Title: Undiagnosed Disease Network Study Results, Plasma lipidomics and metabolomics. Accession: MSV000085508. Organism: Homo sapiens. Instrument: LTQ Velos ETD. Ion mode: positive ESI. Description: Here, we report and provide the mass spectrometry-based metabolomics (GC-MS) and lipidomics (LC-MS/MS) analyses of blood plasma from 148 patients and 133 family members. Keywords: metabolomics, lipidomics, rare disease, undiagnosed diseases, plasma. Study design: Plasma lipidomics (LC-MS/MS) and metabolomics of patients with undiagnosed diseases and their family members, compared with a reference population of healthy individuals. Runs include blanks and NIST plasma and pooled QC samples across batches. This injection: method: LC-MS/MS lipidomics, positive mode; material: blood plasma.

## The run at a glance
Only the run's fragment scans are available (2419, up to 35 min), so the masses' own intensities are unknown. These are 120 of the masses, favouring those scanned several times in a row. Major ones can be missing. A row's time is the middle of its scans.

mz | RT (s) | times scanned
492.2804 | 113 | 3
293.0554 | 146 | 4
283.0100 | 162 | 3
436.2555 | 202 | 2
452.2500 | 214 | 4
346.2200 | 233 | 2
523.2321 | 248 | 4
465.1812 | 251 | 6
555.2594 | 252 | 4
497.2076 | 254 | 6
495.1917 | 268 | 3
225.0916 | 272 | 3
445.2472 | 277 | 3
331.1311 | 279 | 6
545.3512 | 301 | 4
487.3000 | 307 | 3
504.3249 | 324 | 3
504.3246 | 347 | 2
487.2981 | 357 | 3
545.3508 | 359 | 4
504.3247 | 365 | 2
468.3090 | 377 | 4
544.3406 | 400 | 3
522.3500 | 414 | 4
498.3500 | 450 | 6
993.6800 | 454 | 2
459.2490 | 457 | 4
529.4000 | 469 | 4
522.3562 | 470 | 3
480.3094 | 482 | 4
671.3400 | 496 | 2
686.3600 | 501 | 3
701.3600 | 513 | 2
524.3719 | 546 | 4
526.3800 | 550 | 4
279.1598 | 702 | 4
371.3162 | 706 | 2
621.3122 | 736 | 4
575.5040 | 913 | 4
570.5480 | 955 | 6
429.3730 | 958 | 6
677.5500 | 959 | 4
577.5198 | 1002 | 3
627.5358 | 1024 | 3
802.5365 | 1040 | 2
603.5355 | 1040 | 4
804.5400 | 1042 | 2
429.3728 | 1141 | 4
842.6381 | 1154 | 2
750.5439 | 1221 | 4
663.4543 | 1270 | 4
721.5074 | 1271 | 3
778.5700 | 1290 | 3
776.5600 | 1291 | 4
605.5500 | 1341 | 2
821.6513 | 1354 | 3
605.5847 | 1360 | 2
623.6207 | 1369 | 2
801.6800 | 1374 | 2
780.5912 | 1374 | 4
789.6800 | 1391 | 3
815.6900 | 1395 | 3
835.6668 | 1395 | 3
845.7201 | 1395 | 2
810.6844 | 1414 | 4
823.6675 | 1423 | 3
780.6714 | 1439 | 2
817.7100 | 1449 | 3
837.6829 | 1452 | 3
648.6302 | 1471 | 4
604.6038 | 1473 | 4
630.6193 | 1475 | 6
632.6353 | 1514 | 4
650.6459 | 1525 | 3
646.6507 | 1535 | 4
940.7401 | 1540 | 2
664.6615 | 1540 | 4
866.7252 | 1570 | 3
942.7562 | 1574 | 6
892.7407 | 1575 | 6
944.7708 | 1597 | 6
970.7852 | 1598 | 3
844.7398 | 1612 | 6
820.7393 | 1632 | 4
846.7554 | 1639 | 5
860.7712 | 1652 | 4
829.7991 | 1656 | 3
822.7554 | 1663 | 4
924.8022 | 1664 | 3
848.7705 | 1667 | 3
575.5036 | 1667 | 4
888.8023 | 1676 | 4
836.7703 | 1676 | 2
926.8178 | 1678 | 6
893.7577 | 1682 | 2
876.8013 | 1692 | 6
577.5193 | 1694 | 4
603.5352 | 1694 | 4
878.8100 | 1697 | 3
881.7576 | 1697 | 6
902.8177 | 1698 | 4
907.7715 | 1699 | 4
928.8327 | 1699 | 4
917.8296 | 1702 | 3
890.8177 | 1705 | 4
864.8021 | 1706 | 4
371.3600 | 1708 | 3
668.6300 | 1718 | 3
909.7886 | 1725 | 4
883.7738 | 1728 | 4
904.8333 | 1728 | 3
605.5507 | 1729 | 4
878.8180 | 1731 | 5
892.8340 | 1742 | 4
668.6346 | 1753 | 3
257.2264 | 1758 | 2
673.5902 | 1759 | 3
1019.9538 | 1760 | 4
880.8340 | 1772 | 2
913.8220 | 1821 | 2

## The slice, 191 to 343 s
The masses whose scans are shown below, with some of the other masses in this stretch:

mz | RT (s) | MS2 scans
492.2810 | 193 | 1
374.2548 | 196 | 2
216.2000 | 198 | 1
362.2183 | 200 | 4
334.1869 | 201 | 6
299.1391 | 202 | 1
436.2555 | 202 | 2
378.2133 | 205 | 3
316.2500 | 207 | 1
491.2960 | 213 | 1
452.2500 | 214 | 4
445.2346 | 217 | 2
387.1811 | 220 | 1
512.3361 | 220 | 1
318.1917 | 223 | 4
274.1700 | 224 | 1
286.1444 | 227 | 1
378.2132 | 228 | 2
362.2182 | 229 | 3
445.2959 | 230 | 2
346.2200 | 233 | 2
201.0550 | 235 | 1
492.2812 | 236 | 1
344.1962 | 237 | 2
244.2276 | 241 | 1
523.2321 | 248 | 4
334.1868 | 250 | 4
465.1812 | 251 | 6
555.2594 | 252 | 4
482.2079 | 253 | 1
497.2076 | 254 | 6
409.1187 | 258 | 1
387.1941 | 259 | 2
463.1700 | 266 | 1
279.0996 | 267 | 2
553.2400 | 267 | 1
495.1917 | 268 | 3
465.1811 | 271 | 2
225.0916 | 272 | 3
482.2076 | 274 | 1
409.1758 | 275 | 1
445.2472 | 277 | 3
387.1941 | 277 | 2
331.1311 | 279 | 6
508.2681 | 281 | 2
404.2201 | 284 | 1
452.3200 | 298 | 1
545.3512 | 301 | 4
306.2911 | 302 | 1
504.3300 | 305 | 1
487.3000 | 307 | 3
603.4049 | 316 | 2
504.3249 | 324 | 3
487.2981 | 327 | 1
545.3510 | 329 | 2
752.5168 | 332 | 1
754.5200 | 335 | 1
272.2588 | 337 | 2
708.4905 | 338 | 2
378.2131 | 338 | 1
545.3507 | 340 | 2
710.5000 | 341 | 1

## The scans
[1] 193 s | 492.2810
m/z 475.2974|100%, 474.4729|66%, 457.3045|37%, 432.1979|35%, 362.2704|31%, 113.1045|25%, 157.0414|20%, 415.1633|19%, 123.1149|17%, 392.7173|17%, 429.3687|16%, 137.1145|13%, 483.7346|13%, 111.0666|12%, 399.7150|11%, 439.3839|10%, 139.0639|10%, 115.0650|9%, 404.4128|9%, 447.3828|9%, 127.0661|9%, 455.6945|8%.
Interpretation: The ion is C23H42NO10+. This scan alone may not settle the call. Some main peaks are unassigned, so the spectrum may be mixed.

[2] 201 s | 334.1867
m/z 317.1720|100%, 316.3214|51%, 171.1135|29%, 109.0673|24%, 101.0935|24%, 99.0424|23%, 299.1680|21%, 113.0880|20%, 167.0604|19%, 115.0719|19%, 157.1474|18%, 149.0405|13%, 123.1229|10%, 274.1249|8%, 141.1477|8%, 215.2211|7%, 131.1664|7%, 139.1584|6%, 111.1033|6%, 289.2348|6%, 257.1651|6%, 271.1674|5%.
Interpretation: The ion is C15H28NO7+. This scan alone may not settle the call. Some main peaks are unassigned, so the spectrum may be mixed.

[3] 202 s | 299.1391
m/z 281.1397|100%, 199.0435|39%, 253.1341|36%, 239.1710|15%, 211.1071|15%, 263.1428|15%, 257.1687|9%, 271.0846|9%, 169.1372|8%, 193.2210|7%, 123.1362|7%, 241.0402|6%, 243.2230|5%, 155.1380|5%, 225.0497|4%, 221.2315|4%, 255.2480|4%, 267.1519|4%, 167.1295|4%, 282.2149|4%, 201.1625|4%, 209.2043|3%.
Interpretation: Tentative composition C17H19N2O3+. This scan alone may not settle the call.

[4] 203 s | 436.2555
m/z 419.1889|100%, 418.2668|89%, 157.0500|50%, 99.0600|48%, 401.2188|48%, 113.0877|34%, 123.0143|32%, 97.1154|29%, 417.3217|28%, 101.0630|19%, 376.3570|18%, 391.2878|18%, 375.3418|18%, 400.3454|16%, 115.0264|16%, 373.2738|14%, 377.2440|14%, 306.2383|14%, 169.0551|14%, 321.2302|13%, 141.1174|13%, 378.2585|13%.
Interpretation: Tentative composition C20H38NO9+. This scan alone may not settle the call. Some main peaks are unassigned, so the spectrum may be mixed.

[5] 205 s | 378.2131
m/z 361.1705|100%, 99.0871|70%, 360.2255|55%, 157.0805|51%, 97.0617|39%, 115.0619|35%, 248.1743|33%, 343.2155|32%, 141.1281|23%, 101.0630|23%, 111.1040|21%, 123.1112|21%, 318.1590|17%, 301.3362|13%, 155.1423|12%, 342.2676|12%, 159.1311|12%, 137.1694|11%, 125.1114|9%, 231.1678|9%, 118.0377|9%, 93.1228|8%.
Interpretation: Tentative composition C17H32NO8+. This scan alone may not settle the call. Some main peaks are unassigned, so the spectrum may be mixed.

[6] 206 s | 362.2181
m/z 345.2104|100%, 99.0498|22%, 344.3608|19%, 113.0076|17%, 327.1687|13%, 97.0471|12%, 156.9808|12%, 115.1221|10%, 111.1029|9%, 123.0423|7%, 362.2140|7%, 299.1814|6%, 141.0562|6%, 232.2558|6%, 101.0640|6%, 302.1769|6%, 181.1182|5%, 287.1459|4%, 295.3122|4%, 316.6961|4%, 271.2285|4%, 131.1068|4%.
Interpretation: The ion is C17H32NO7+. This scan alone may not settle the call. Some main peaks are unassigned, so the spectrum may be mixed.

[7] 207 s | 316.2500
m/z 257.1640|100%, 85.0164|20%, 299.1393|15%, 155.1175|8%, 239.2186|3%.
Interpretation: Tentative composition C17H34NO4+. This scan alone may not settle the call.

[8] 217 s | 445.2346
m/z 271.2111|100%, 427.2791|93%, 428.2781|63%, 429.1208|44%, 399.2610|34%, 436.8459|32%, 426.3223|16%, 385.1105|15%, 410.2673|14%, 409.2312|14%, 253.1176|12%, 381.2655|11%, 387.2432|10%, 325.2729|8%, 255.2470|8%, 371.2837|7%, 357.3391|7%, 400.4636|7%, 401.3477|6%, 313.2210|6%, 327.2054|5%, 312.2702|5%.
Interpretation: Tentative composition C24H33N2O6+. This scan alone may not settle the call. Some main peaks are unassigned, so the spectrum may be mixed.

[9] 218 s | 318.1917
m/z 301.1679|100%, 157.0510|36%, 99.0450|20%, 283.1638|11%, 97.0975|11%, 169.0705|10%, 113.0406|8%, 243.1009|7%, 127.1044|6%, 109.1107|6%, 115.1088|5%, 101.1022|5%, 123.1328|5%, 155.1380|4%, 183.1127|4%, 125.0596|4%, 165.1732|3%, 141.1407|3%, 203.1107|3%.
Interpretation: Tentative composition C15H28NO6+. This scan alone may not settle the call.

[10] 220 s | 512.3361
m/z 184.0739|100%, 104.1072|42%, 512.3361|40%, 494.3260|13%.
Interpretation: A weak lead: LPC 16:0;O, C24H50NO8P, [M+H]+. Confidence 0.99.
Fragment ions: 512.3361 C24H51NO8P+ (precursor); 494.3260 C24H49NO7P+ (loss of H2O); 184.0739 C5H15NO4P+; 104.1072 C5H14NO+

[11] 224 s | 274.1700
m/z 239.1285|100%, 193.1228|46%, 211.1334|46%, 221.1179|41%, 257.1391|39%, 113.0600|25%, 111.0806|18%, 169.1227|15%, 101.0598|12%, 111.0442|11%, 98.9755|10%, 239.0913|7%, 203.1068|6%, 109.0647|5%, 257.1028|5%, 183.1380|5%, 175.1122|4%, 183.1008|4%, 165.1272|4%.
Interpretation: Small ions: 111.0806 C7H11O+. No confident formula. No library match.

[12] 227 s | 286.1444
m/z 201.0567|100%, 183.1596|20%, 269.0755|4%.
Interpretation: The ion is C17H20NO3+. This scan alone may not settle the call.

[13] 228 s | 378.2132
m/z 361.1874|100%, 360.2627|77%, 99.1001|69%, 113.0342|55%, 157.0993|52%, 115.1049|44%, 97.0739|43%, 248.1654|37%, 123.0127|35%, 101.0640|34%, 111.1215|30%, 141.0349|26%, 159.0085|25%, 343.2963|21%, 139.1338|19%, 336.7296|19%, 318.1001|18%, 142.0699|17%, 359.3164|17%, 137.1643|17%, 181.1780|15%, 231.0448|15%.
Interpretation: Mass differences fit NH3 to 361.1874. Small ions: 113.0342 C4H5N2O2+. No confident formula. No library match.

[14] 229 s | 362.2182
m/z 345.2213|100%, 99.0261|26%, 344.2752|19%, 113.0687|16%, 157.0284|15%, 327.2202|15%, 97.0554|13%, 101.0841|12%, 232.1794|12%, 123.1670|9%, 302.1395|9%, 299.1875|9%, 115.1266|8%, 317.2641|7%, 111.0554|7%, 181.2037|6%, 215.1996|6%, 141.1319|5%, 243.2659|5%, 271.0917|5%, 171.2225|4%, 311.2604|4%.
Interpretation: The ion is C17H32NO7+. This scan alone may not settle the call. Some main peaks are unassigned, so the spectrum may be mixed.

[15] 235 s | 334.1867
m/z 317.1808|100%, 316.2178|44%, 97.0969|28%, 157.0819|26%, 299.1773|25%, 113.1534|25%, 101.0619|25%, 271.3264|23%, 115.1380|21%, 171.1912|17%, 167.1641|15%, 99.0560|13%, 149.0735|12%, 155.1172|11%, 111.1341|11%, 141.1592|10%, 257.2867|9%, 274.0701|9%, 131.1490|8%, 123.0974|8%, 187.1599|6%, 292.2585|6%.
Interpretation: The ion is C15H28NO7+. This scan alone may not settle the call. Some main peaks are unassigned, so the spectrum may be mixed.

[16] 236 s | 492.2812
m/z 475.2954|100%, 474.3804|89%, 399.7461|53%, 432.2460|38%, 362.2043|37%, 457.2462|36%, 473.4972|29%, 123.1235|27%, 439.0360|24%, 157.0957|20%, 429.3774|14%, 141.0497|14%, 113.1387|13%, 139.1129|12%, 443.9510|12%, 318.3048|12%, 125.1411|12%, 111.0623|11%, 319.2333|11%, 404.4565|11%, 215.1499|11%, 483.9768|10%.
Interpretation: Tentative composition C23H42NO10+. This scan alone may not settle the call. Some main peaks are unassigned, so the spectrum may be mixed.

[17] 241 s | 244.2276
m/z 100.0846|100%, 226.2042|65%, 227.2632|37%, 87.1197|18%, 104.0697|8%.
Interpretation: Tentative composition C14H30NO2+. Some main peaks are unassigned, so the spectrum may be mixed.

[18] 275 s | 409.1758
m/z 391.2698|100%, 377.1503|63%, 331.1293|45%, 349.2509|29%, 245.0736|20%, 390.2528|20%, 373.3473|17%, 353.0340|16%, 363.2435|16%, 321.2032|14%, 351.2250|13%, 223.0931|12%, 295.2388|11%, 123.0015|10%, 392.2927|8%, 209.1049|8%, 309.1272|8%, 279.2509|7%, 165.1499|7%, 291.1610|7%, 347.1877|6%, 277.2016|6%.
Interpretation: Mass differences fit CH4O to 377.1503, C6H6 to 331.1293. No confident formula. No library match.

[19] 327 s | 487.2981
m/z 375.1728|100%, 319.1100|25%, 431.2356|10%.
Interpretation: [M+H]+ of C29H43O4P; best candidate, uncertain: CC(C)(C)c1cc2c(c(C(C)(C)C)c1)OP(=O)(O)Oc1c(cc(C(C)(C)C)cc1C(C)(C)C)C2. Confidence 0.54. Likely class: Organic phosphoric acids and derivatives.
Fragment ions: 431.2356 C25H36O4P+ (loss of C4H8); 375.1728 C21H28O4P+; 319.1100 C17H20O4P+
Chance of each structure for C29H43O4P [M+H]+: CC(C)(C)c1cc2c(c(C(C)(C)C)c1)OP(=O)(O)Oc1c(cc(C(C)(C)C)cc1C(C)(C)C)C2 54%; CC(C)(C)c1ccc2c(C(C)(C)C)c1Cc1c(C(C)(C)C)ccc(c1C(C)(C)C)OP(=O)(O)O2 4%; COP1(=O)Oc2c(cc(C(C)(C)C)cc2C(C)(C)C)-c2cc(C(C)(C)C)cc(C(C)(C)C)c2O1 4%; CC(C)(C)c1cc2c(c(C(C)(C)C)c1)Cc1c(cc(C(C)(C)C)cc1C(C)(C)C)OP(=O)(O)O2 4%; not listed 34%

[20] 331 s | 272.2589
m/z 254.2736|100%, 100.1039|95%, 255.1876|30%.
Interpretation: The ion is C16H34NO2+. This scan alone may not settle the call. Some main peaks are unassigned, so the spectrum may be mixed.

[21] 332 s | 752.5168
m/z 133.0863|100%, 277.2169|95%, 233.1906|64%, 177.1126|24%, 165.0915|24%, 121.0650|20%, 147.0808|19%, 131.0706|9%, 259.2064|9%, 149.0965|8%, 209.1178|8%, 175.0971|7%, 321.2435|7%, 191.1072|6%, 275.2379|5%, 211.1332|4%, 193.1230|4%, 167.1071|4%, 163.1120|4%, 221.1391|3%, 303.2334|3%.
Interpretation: Tentatively CC(C)(C)CC(C)(C)c1ccc(OCCOCCOCCOCCOCCOCCOCCOCCOCCOCCOCCOCCO)cc1 or a related isomer (C38H70O13, [M+NH4]+). Confidence 0.51.
Fragment ions: 321.2435 C20H33O3+; 277.2169 C18H29O2+; 275.2379 C19H31O+; 259.2064 C18H27O+; 233.1906 C16H25O+; 209.1178 C12H17O3+; 191.1072 C12H15O2+; 177.1126 C8H17O4+; 175.0971 C8H15O4+; 165.0915 C10H13O2+; 149.0965 C10H13O+; 147.0808 C10H11O+; 133.0863 C6H13O3+; 131.0706 C6H11O3+; 121.0650 C8H9O+
Chance of each structure for C38H70O13 [M+NH4]+: CC(C)(C)CC(C)(C)c1ccc(OCCOCCOCCOCCOCCOCCOCCOCCOCCOCCOCCOCCO)cc1 42%; CCCCCCCCc1ccc(OCCOCCOCCOCCOCCOCCOCCOCCOCCOCCOCCOCCO)cc1 17%; not listed 41%

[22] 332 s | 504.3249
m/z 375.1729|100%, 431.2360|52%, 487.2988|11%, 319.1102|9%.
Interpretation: Appears at about the same time as scan 19, and the two masses fit one molecule, C29H43O4P, as [M+H]+ there and [M+NH4]+ here. The ion is then C29H47NO4P+.
Fragment ions: 487.2988 C29H44O4P+ (loss of NH3); 431.2360 C25H36O4P+ (loss of C4H11N); 375.1729 C21H28O4P+; 319.1102 C17H20O4P+
Chance of each structure for C29H43O4P [M+NH4]+: CC(C)(C)c1cc2c(c(C(C)(C)C)c1)OP(=O)(O)Oc1c(cc(C(C)(C)C)cc1C(C)(C)C)C2 47%; not listed 53%

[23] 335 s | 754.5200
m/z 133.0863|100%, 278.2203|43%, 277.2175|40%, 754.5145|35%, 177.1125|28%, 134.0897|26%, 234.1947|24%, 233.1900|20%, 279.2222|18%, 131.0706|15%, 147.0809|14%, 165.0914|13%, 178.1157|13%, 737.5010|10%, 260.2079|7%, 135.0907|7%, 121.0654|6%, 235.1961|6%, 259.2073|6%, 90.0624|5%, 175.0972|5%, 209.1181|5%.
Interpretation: Small ions: 133.0863 C6H13O3+, 131.0706 C6H11O3+, 121.0654 C8H9O+. No confident formula. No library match.

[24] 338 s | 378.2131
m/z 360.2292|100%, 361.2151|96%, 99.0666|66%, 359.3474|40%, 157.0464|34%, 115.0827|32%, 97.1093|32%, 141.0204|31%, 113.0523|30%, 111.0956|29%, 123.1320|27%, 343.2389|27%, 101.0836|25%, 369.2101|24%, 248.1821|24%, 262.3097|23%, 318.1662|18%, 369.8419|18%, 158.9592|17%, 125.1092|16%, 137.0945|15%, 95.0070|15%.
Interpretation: Small ions: 99.0666 C3H7N4+. No confident formula. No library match.

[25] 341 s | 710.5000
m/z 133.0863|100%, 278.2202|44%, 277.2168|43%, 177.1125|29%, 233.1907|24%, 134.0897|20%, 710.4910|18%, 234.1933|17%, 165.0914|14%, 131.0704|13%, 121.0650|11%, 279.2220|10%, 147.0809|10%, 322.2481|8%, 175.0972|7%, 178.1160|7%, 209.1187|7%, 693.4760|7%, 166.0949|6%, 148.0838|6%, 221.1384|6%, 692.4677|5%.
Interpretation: Small ions: 133.0863 C6H13O3+, 131.0704 C6H11O3+, 121.0650 C8H9O+. No confident formula. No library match.

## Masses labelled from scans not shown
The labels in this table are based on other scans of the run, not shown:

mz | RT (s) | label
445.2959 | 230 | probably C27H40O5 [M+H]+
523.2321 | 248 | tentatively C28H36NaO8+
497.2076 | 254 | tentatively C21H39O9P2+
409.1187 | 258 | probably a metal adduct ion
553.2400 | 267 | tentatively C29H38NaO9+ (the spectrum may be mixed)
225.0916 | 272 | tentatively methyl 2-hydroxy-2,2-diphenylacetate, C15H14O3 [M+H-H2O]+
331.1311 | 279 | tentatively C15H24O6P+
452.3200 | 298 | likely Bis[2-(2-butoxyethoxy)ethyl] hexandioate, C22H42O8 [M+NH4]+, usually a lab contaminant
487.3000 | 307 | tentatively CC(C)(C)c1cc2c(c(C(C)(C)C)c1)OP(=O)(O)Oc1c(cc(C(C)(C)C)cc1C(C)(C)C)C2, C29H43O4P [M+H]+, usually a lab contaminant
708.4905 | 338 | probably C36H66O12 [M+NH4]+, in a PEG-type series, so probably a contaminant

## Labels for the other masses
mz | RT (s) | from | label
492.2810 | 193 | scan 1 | probably C23H42NO10+ (the spectrum may be mixed)
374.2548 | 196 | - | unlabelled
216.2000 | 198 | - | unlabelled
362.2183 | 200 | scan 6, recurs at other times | probably C17H32NO7+ (the spectrum may be mixed) (perhaps background, or a peak's tail)
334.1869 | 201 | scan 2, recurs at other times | probably C15H28NO7+ (the spectrum may be mixed) (perhaps background, or a peak's tail)
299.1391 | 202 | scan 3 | tentatively C17H19N2O3+
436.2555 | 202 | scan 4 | tentatively C20H38NO9+ (the spectrum may be mixed)
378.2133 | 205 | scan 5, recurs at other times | tentatively C17H32NO8+ (the spectrum may be mixed) (perhaps background, or a peak's tail)
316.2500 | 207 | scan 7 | tentatively C17H34NO4+
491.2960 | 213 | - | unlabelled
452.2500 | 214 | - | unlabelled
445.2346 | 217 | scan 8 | tentatively C24H33N2O6+ (the spectrum may be mixed)
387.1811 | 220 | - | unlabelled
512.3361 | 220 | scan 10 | tentatively LPC 16:0;O, C24H50NO8P [M+H]+
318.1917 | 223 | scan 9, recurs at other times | tentatively C15H28NO6+ (perhaps background, or a peak's tail)
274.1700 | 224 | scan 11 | unlabelled
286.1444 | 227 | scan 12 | probably C17H20NO3+
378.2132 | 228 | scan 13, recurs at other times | unlabelled (perhaps background, or a peak's tail)
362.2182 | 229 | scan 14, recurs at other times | probably C17H32NO7+ (the spectrum may be mixed) (perhaps background, or a peak's tail)
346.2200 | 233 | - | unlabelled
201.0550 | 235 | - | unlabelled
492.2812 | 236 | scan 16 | tentatively C23H42NO10+ (the spectrum may be mixed)
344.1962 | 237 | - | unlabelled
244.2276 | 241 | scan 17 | tentatively C14H30NO2+ (the spectrum may be mixed)
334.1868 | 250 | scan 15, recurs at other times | probably C15H28NO7+ (the spectrum may be mixed) (perhaps background, or a peak's tail)
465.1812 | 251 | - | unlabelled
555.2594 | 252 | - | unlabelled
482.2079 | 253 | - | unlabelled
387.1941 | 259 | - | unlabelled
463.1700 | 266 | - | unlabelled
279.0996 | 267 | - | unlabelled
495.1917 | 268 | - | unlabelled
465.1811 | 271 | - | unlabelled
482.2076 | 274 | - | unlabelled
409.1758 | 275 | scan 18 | unlabelled
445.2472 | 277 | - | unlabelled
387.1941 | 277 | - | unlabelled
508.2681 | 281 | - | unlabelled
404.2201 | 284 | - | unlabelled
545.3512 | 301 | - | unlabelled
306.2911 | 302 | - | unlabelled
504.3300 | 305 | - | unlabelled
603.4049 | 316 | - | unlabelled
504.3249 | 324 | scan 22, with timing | probably [M+NH4]+ of the molecule that gives 487.2981 (C29H43O4P), usually a lab contaminant
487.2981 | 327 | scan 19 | tentatively CC(C)(C)c1cc2c(c(C(C)(C)C)c1)OP(=O)(O)Oc1c(cc(C(C)(C)C)cc1C(C)(C)C)C2, C29H43O4P [M+H]+, usually a lab contaminant
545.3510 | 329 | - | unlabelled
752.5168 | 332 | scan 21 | tentatively CC(C)(C)CC(C)(C)c1ccc(OCCOCCOCCOCCOCCOCCOCCOCCOCCOCCOCCOCCO)cc1 or an isomer, C38H70O13 [M+NH4]+, usually a lab contaminant
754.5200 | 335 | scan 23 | unlabelled
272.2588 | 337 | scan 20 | probably C16H34NO2+ (the spectrum may be mixed)
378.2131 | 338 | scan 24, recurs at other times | unlabelled (perhaps background, or a peak's tail)
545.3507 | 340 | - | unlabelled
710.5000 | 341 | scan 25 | unlabelled

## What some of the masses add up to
- At 327 s, 2 masses probably come from one molecule, tentatively CC(C)(C)c1cc2c(c(C(C)(C)C)c1)OP(=O)(O)Oc1c(cc(C(C)(C)C)cc1C(C)(C)C)C2 (C29H43O4P), usually a lab contaminant: 487.2981 [M+H]+ and 504.3249 [M+NH4]+.